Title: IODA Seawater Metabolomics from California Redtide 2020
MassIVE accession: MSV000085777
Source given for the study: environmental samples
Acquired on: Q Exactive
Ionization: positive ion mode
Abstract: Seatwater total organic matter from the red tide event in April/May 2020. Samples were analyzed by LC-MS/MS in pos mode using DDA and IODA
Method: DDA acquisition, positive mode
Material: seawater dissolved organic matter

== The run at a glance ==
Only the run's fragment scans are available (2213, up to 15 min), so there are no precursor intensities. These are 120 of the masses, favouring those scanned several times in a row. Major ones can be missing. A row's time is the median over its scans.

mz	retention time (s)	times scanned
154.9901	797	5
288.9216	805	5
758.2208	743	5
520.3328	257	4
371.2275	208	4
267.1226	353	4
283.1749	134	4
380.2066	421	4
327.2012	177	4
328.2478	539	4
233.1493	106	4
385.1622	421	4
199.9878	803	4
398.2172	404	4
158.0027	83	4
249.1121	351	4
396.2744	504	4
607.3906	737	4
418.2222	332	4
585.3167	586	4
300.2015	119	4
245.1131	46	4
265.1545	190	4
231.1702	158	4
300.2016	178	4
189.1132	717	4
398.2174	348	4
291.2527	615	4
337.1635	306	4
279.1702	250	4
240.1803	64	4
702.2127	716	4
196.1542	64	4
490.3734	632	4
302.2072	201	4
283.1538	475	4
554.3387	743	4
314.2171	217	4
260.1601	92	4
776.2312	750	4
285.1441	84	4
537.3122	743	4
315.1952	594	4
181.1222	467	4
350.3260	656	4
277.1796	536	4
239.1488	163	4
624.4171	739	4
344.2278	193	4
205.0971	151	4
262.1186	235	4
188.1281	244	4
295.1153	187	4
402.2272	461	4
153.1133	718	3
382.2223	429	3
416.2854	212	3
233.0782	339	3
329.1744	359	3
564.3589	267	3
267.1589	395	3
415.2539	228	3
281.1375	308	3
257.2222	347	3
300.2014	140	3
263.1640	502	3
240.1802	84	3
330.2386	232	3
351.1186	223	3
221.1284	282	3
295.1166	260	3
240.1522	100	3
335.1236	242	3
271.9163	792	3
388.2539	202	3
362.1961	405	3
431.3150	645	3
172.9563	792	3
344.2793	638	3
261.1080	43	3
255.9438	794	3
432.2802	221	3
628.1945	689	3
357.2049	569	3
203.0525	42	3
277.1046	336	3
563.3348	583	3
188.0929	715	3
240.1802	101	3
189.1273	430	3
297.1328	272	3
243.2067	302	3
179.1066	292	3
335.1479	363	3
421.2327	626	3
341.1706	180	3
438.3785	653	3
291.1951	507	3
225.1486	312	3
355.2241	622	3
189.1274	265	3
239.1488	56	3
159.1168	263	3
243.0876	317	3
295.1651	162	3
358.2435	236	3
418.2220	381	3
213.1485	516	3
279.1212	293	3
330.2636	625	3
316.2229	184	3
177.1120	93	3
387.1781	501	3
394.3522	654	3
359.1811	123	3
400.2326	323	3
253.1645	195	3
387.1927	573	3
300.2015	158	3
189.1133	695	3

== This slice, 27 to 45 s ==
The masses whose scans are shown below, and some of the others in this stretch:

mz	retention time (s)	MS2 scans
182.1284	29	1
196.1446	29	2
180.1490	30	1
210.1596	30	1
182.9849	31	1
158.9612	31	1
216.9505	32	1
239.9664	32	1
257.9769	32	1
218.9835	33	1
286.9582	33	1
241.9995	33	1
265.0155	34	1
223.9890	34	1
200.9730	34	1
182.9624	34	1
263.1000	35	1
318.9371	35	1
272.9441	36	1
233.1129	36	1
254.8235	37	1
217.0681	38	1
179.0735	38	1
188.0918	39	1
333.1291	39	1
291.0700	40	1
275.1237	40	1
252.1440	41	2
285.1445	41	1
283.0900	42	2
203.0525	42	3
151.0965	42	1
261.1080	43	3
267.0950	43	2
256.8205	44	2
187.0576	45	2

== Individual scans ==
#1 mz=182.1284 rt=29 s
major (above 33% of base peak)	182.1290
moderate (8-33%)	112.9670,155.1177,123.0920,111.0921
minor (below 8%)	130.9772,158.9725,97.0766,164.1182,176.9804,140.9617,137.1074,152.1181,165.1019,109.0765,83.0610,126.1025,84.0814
C9H16N3O+; most likely C9H15N3O as [M+H]+. No structure assigned.
Fragment ions:
83.0610 = C4H7N2+ loss of C5H9NO
84.0814 = C5H10N+ loss of C4H6N2O
97.0766 = C5H9N2+ loss of C4H7NO
109.0765 = C6H9N2+ loss of C3H7NO
111.0921 = C6H11N2+ loss of C3H5NO
123.0920 = C7H11N2+ loss of C2H5NO
126.1025 = C6H12N3+ loss of C3H4O
137.1074 = C8H13N2+ loss of CH3NO
152.1181 = C8H14N3+ loss of CH2O
155.1177 = C8H15N2O+ loss of HCN
164.1182 = C9H14N3+ loss of H2O
165.1019 = C9H13N2O+ loss of NH3
182.1290 = C9H16N3O+ precursor

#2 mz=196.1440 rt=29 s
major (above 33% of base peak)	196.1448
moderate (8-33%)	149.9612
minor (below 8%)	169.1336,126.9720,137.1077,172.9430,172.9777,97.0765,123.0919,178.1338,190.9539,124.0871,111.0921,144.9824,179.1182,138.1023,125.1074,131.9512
Tentative composition C10H18N3O+.
Fragment ions:
97.0765 = C5H9N2+ loss of C5H9NO
111.0921 = C6H11N2+ loss of C4H7NO
123.0919 = C7H11N2+ loss of C3H7NO
124.0871 = C6H10N3+ loss of C4H8O
125.1074 = C7H13N2+ loss of C3H5NO
137.1077 = C8H13N2+ loss of C2H5NO
138.1023 = C7H12N3+ loss of C3H6O
169.1336 = C9H17N2O+ loss of HCN
178.1338 = C10H16N3+ loss of H2O
179.1182 = C10H15N2O+ loss of NH3
196.1448 = C10H18N3O+ precursor

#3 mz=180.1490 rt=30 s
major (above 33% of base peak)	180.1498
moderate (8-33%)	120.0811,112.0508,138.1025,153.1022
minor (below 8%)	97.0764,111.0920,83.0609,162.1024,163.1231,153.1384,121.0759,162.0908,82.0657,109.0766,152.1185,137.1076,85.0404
Tentative composition C10H18N3+.
Fragment ions:
82.0657 = C5H8N+ loss of C5H10N2
83.0609 = C4H7N2+ loss of C6H11N
97.0764 = C5H9N2+ loss of C5H9N
109.0766 = C6H9N2+ loss of C4H9N
111.0920 = C6H11N2+ loss of C4H7N
120.0811 = C8H10N+ loss of C2H8N2
121.0759 = C7H9N2+ loss of C3H9N
137.1076 = C8H13N2+ loss of C2H5N
138.1025 = C7H12N3+ loss of C3H6
152.1185 = C8H14N3+ loss of C2H4
153.1384 = C9H17N2+ loss of HCN
163.1231 = C10H15N2+ loss of NH3
180.1498 = C10H18N3+ precursor

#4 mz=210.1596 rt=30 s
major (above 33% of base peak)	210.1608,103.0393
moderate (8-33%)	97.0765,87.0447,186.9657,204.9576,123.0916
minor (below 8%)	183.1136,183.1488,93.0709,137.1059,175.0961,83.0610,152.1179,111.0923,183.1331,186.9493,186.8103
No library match. Formula: undetermined. Mass differences fit HCN to 183.1488. Fragments with one fitting formula: 123.0916 C7H11N2+, 111.0923 C6H11N2+, 97.0765 C5H9N2+, 83.0610 C4H7N2+.

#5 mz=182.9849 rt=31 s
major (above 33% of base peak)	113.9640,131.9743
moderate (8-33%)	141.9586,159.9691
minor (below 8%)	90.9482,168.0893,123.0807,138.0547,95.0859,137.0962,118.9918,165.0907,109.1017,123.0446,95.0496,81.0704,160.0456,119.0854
Likely inorganic or metal-containing ion. This scan alone may not settle the call.

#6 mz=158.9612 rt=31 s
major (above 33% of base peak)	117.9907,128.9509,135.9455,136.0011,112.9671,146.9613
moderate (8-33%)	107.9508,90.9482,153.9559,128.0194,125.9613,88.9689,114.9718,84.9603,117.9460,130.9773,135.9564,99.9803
Likely inorganic or metal-containing ion.

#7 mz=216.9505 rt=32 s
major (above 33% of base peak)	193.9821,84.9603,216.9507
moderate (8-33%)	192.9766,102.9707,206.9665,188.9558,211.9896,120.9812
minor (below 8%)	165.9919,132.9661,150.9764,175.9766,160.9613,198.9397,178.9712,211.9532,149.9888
Likely inorganic or metal-containing ion.

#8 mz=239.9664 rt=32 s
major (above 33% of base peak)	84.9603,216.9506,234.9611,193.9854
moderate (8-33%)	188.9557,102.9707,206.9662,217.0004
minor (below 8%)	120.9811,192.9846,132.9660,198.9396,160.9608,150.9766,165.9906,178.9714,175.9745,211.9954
Likely inorganic or metal-containing ion.

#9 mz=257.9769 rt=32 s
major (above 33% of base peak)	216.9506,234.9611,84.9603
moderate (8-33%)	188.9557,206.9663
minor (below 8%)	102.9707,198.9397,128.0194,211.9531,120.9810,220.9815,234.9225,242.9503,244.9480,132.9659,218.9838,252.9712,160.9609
Likely inorganic or metal-containing ion.

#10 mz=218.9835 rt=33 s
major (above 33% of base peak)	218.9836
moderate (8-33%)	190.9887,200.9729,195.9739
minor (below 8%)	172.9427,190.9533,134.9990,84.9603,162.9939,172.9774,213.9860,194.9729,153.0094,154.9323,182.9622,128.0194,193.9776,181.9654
Likely inorganic or metal-containing ion.

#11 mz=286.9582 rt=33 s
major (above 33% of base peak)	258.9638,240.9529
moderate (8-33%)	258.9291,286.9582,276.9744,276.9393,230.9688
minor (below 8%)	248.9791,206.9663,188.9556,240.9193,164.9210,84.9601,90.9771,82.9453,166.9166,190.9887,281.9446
Likely inorganic or metal-containing ion.

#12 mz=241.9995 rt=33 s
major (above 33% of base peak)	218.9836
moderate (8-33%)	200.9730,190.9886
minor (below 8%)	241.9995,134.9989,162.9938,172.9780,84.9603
Likely inorganic or metal-containing ion.

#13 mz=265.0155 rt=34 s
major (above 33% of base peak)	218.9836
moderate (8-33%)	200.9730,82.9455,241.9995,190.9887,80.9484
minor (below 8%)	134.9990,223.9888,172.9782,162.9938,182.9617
Likely inorganic or metal-containing ion.

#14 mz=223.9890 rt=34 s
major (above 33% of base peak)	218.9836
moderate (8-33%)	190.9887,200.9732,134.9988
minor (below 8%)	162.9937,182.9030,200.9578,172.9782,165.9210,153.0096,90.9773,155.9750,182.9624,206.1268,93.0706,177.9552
Likely metal adduct ion.

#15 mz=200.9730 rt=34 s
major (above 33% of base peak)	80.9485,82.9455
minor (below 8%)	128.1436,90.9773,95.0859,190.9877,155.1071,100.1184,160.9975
Likely inorganic or metal-containing ion.

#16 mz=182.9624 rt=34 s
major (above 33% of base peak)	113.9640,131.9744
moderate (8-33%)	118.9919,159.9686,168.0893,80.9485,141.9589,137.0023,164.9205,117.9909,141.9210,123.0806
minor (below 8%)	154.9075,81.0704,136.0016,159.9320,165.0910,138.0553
Likely inorganic or metal-containing ion. This scan alone may not settle the call.

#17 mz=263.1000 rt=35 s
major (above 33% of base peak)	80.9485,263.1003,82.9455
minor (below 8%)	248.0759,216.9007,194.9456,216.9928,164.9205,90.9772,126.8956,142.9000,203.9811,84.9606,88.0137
Ion formula C11H16N2NaO4+; adduct and structure open. This ion alone may not settle the call. Much of the strong signal is not assigned to this ion.

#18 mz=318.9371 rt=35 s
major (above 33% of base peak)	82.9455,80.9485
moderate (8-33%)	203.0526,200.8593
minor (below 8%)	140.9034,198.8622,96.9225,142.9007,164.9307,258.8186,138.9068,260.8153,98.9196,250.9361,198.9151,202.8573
Likely inorganic or metal-containing ion.

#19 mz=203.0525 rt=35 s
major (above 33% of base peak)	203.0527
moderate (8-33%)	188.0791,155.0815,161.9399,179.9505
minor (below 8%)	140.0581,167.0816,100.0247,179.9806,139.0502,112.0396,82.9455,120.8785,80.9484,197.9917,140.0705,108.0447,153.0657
Tentative composition C6H12NaO6+. This scan alone may not settle the call.

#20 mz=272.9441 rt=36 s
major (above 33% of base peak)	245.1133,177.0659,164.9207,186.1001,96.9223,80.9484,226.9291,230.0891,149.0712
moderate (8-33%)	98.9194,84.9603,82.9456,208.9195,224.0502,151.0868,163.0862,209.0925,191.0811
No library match. Formula: undetermined.

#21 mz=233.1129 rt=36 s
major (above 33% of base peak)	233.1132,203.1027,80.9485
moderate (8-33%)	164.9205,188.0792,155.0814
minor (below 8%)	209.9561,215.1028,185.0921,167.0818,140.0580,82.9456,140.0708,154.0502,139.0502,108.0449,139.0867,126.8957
Tentative composition C9H17N2O5+. This spectrum alone may not be enough to confirm it.

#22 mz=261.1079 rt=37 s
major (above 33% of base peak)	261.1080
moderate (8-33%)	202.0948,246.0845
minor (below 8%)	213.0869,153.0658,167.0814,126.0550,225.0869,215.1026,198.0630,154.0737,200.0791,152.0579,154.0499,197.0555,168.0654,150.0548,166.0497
C10H17N2O6+; most likely C10H16N2O6 as [M+H]+. No structure assigned. Class: Carboxylic acids and derivatives.
Fragment ions:
126.0550 = C6H8NO2+
150.0548 = C8H8NO2+
153.0658 = C7H9N2O2+
154.0499 = C7H8NO3+
166.0497 = C8H8NO3+
167.0814 = C8H11N2O2+ loss of C2H6O4
168.0654 = C8H10NO3+ loss of C2H7NO3
197.0555 = C8H9N2O4+
198.0630 = C8H10N2O4+•
213.0869 = C9H13N2O4+ loss of CH4O2
215.1026 = C9H15N2O4+ loss of CH2O2
225.0869 = C10H13N2O4+ loss of 2 H2O
246.0845 = C9H14N2O6+•
261.1080 = C10H17N2O6+ precursor
Ranked candidates for C10H16N2O6 [M+H]+:
COC1=C(N)CC(O)(CO)C(O)C1=NCC(=O)O (in silico) 12%
COC1=C(N)C(O)C(O)(CO)CC1=NCC(=O)O (in silico) 7%
not listed 81%

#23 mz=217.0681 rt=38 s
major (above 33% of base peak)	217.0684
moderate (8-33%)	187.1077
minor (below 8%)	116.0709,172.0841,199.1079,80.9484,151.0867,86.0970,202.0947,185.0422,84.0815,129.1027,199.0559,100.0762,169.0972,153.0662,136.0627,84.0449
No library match. Formula: undetermined. Mass differences fit CH4O to 185.0422. Fragments with one fitting formula: 153.0662 C7H9N2O2+.

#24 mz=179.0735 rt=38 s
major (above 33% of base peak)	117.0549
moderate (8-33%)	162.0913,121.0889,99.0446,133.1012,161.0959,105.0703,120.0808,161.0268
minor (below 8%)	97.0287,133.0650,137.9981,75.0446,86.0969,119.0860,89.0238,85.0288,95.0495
Tentative composition C7H15O3S+.
Fragment ions:
75.0446 = C3H7O2+
85.0288 = C4H5O2+
89.0238 = C3H5O3+ loss of C4H10S
95.0495 = C6H7O+
97.0287 = C5H5O2+
99.0446 = C5H7O2+
117.0549 = C5H9O3+ loss of C2H6S
Ranked candidates for C7H15O3S [M]+:
(4-carboxy-3-hydroxybutyl)-dimethylsulfanium, C[S+](C)CCC(O)CC(=O)O 6%
COC(=O)CC(O)C[S+](C)C (in silico) 6%
not listed 88%

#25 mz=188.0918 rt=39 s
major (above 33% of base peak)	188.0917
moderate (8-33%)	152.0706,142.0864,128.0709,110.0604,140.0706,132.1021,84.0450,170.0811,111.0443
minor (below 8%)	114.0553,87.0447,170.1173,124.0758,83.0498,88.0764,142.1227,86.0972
C8H14NO4+; most likely C8H13NO4 as [M+H]+. No structure assigned.
Fragment ions:
83.0498 = C5H7O+
84.0450 = C4H6NO+
86.0972 = C5H12N+
87.0447 = C4H7O2+
88.0764 = C4H10NO+
110.0604 = C6H8NO+ loss of C2H6O3
111.0443 = C6H7O2+ loss of C2H7NO2
114.0553 = C5H8NO2+ loss of C3H6O2
124.0758 = C7H10NO+ loss of CH2O2 + H2O
128.0709 = C6H10NO2+ loss of C2H4O2
132.1021 = C6H14NO2+ loss of C2O2
140.0706 = C7H10NO2+ loss of CH4O2
142.0864 = C7H12NO2+ loss of CH2O2
152.0706 = C8H10NO2+ loss of 2 H2O
170.0811 = C8H12NO3+ loss of H2O
188.0917 = C8H14NO4+ precursor

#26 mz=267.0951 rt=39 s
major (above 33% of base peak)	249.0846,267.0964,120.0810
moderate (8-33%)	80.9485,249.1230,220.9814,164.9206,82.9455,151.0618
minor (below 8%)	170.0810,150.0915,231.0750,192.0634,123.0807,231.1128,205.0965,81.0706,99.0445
[M+Na]+ of C10H16N2O5, probably Palythine, COC1=C(NCC(=O)O)CC(O)(CO)CC1=N. This ion alone may not settle the call.
Fragment ions:
120.0810 = C8H10N+
123.0807 = C8H11O+
150.0915 = C9H12NO+
170.0810 = C8H12NO3+ (*C1=C(OC)C(=N)CC(O)(CO)C1)
192.0634 = C8H11NNaO3+ loss of C2H5NO2
249.0846 = C10H14N2NaO4+ loss of H2O
267.0964 = C10H16N2NaO5+ precursor

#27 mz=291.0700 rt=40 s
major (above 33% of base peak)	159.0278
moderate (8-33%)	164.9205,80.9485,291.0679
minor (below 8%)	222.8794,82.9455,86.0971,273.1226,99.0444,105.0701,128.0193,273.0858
[M+Na]+ of C10H12N4O5; best candidate, uncertain: Inosine, O=c1nc[nH]c2c1ncn2C1OC(CO)C(O)C1O.
Fragment ions:
159.0278 = C5H4N4NaO+
291.0679 = C10H12N4NaO5+ precursor
Ranked candidates for C10H12N4O5 [M+Na]+:
Inosine, O=c1nc[nH]c2c1ncn2C1OC(CO)C(O)C1O 68%
Allopurinol riboside, OCC1OC(n2ncc3c(O)ncnc32)C(O)C1O 6%
not listed 26%

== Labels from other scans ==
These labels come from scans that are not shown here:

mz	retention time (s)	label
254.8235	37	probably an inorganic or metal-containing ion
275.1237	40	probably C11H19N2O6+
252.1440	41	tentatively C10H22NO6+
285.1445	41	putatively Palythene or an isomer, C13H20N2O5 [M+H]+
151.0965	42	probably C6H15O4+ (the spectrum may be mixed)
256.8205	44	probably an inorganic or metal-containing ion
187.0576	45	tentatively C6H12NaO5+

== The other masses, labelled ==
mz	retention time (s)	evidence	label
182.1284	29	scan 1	probably C9H15N3O [M+H]+
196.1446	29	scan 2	tentatively C10H18N3O+
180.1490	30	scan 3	tentatively C10H18N3+
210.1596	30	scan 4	unlabelled
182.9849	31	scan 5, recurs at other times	probably an inorganic or metal-containing ion (perhaps background, or a peak's tail)
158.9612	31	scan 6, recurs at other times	probably an inorganic or metal-containing ion (perhaps background, or a peak's tail)
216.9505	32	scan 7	probably an inorganic or metal-containing ion
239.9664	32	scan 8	probably an inorganic or metal-containing ion
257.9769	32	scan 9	probably an inorganic or metal-containing ion
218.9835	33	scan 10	probably an inorganic or metal-containing ion
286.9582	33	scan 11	probably an inorganic or metal-containing ion
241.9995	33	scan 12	probably an inorganic or metal-containing ion
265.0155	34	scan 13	probably an inorganic or metal-containing ion
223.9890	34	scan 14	probably a metal adduct ion
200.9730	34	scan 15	probably an inorganic or metal-containing ion
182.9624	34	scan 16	probably an inorganic or metal-containing ion
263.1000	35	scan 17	probably C11H16N2NaO4+ (the spectrum may be mixed)
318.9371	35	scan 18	probably an inorganic or metal-containing ion
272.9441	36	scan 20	unlabelled
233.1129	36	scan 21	tentatively C9H17N2O5+
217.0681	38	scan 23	unlabelled
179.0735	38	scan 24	tentatively C7H15O3S+
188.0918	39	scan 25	probably C8H13NO4 [M+H]+
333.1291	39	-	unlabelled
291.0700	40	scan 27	tentatively Inosine, C10H12N4O5 [M+Na]+
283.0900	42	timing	probably [M+Na]+ of the molecule that gives 261.1080 (C10H16N2O6)
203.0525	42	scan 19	tentatively C6H12NaO6+
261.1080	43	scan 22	probably C10H16N2O6 [M+H]+
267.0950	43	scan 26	likely Palythine, C10H16N2O5 [M+Na]+

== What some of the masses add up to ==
- At 43 s, 2 masses probably come from one molecule, C10H16N2O6: 261.1080 [M+H]+ and 283.0900 [M+Na]+.